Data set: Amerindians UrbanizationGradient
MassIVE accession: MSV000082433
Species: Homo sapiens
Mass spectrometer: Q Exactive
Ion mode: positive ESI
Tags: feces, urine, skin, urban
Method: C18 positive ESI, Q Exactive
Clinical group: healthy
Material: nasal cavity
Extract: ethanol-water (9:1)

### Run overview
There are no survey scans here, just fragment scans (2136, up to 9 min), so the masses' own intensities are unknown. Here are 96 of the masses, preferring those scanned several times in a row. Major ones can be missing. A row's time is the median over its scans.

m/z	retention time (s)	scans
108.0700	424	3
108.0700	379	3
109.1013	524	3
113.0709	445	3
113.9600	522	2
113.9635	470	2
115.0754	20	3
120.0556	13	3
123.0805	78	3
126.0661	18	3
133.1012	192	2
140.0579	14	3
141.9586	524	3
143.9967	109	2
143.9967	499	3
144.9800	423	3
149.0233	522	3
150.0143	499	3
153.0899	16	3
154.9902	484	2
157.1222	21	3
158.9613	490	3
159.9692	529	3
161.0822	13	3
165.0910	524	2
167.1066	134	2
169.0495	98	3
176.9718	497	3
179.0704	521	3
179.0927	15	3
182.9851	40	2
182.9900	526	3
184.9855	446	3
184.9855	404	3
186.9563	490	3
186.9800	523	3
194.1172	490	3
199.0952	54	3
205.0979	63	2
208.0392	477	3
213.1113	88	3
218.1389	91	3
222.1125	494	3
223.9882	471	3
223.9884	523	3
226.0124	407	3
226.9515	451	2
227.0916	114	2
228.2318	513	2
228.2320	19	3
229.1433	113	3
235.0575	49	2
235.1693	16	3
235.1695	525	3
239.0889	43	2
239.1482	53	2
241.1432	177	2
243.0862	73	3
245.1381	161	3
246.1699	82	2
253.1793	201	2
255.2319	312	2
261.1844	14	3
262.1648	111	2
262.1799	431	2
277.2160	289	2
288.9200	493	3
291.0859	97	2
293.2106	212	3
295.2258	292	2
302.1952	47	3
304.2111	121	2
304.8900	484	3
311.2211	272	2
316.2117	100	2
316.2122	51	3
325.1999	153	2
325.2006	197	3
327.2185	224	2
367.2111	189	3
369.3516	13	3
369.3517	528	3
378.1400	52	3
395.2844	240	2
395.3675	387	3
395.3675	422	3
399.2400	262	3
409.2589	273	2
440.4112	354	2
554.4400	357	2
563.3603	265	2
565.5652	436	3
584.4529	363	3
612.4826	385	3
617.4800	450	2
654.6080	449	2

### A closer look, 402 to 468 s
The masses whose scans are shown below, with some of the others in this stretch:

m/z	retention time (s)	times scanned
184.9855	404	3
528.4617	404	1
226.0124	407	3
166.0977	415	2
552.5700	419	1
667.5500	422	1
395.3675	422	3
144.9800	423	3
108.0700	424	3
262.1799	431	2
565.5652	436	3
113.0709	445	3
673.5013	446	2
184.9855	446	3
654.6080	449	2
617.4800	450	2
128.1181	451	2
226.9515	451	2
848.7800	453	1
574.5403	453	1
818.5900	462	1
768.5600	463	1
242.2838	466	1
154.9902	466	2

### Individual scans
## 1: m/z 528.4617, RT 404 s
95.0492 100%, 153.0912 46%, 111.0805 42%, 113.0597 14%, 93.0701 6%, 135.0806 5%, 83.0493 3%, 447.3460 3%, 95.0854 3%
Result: The ion is best explained as C31H62NO5+.
Annotated peaks: 93.0701 = C7H9+ | 95.0492 = C6H7O+ | 111.0805 = C7H11O+ | 113.0597 = C6H9O2+ | 153.0912 = C9H13O2+

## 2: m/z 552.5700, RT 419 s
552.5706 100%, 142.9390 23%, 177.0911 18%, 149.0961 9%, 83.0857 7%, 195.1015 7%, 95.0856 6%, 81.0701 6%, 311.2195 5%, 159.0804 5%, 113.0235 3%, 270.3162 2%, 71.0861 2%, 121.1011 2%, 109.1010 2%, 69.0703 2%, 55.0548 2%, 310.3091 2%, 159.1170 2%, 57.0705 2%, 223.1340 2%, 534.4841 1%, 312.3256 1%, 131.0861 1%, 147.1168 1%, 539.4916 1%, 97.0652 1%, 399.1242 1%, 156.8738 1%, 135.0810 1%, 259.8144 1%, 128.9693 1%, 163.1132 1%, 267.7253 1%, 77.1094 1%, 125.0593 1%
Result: Low-mass fragments fit 159.1170 C12H15+, 147.1168 C11H15+, 131.0861 C10H11+, 113.0235 C5H5O3+, 109.1010 C8H13+, 97.0652 C6H9O+, 95.0856 C7H11+, 83.0857 C6H11+, 81.0701 C6H9+, 71.0861 C5H11+, 69.0703 C5H9+, 57.0705 C4H9+, 55.0548 C4H7+.

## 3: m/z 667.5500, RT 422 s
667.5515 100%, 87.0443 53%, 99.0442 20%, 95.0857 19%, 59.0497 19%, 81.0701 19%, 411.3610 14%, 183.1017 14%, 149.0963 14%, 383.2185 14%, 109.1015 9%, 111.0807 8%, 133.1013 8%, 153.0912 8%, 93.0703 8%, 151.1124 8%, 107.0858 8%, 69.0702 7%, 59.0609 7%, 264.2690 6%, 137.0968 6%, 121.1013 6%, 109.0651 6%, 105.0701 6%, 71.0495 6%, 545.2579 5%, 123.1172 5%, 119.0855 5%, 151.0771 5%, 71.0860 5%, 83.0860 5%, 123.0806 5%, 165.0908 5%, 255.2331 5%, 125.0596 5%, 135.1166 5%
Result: Low-mass fragments fit 151.1124 C10H15O+, 149.0963 C10H13O+, 137.0968 C9H13O+, 135.1166 C10H15+, 123.1172 C9H15+, 119.0855 C9H11+, 111.0807 C7H11O+, 109.1015 C8H13+, 109.0651 C7H9O+, 107.0858 C8H11+, 105.0701 C8H9+, 99.0442 C5H7O2+, 95.0857 C7H11+, 93.0703 C7H9+, 87.0443 C4H7O2+, 83.0860 C6H11+, 81.0701 C6H9+, 71.0860 C5H11+, 71.0495 C4H7O+, 69.0702 C5H9+, 59.0609 C2H7N2+, 59.0497 C3H7O+.

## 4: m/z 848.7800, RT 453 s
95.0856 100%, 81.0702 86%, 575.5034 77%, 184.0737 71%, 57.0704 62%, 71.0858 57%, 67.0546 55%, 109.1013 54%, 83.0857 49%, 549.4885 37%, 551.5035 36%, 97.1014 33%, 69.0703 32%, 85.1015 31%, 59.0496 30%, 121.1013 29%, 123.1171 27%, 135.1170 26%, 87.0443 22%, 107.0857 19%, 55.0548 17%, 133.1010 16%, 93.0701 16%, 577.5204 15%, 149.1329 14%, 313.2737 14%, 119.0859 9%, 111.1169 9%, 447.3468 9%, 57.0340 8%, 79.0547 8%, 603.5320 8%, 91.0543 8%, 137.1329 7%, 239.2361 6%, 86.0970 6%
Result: Low-mass fragments fit 149.1329 C11H17+, 137.1329 C10H17+, 135.1170 C10H15+, 123.1171 C9H15+, 119.0859 C9H11+, 111.1169 C8H15+, 109.1013 C8H13+, 107.0857 C8H11+, 97.1014 C7H13+, 95.0856 C7H11+, 93.0701 C7H9+, 91.0543 C7H7+, 87.0443 C4H7O2+, 86.0970 C5H12N+, 85.1015 C6H13+, 83.0857 C6H11+, 81.0702 C6H9+, 79.0547 C6H7+, 71.0858 C5H11+, 69.0703 C5H9+, 67.0546 C5H7+, 59.0496 C3H7O+, 57.0704 C4H9+, 57.0340 C3H5O+, 55.0548 C4H7+.

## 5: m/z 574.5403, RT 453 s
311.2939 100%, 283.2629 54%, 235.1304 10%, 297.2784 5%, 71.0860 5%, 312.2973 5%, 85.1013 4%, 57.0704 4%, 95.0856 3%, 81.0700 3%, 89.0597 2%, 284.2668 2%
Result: Ion formula probably C34H72NO5+. This ion alone may not settle the call. (p = 0.74).
Annotated peaks: 71.0860 = C5H11+ | 85.1013 = C6H13+ | 283.2629 = C18H35O2+ | 297.2784 = C19H37O2+ | 311.2939 = C20H39O2+

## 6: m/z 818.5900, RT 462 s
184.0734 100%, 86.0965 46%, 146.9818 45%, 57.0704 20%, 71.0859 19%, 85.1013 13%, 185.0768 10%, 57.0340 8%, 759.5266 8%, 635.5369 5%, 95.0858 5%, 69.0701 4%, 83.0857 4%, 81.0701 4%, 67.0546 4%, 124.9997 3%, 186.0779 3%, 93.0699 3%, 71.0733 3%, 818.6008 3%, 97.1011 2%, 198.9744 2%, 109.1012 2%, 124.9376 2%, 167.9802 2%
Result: Tentatively the lipid PC 36:2;O2 (C44H84NO10P, [M+H]+). (p = 0.61).
Annotated peaks: 57.0340 = C3H5O+ | 57.0704 = C4H9+ | 69.0701 = C5H9+ | 71.0859 = C5H11+ | 83.0857 = C6H11+ | 85.1013 = C6H13+ | 86.0965 = C5H12N+ | 95.0858 = C7H11+ | 184.0734 = C5H15NO4P+ | 635.5369 = C36H76O6P+ | 818.6008 = C44H85NO10P+ precursor

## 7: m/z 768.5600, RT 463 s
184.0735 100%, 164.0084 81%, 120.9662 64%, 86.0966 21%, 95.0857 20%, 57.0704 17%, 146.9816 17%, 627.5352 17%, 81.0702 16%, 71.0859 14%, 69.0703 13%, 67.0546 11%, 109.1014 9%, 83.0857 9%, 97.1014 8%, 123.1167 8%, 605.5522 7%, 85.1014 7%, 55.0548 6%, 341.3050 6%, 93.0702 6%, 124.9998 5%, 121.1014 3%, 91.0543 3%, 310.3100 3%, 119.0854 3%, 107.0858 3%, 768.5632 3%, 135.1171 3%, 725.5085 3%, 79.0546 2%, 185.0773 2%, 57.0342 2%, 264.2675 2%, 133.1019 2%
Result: Low-mass fragments fit 123.1167 C9H15+, 109.1014 C8H13+, 97.1014 C7H13+, 95.0857 C7H11+, 93.0702 C7H9+, 86.0966 C5H12N+, 85.1014 C6H13+, 83.0857 C6H11+, 81.0702 C6H9+, 71.0859 C5H11+, 69.0703 C5H9+, 67.0546 C5H7+, 57.0704 C4H9+, 55.0548 C4H7+.

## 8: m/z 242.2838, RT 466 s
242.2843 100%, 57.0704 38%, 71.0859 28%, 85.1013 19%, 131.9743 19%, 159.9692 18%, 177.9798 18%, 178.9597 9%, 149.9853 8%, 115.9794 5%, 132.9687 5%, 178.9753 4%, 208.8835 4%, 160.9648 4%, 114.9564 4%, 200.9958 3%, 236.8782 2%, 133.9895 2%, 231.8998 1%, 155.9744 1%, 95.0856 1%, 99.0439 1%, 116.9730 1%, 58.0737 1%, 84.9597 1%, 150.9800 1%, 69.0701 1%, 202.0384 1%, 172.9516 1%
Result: Composition C16H36N+; not identified further. This scan alone may not settle the call.

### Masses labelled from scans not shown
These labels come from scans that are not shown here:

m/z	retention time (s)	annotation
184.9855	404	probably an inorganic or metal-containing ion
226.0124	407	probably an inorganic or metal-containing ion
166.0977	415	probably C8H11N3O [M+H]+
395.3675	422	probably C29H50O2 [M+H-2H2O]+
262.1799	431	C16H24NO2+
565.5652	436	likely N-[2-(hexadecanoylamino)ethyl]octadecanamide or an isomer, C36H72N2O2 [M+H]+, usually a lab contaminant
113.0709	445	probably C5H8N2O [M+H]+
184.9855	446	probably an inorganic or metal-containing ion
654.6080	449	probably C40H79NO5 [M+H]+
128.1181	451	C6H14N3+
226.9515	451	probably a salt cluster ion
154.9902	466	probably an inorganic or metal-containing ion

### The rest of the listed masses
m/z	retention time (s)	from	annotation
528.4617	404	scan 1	C31H62NO5+
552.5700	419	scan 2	unassigned
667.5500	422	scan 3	unassigned
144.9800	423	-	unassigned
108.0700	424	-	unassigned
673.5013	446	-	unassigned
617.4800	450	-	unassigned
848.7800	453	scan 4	unassigned
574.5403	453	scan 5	tentatively C34H72NO5+
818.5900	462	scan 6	tentatively PC 36:2;O2, C44H84NO10P [M+H]+
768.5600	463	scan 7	unassigned
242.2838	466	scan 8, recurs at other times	probably C16H36N+ (perhaps background, or a peak's tail)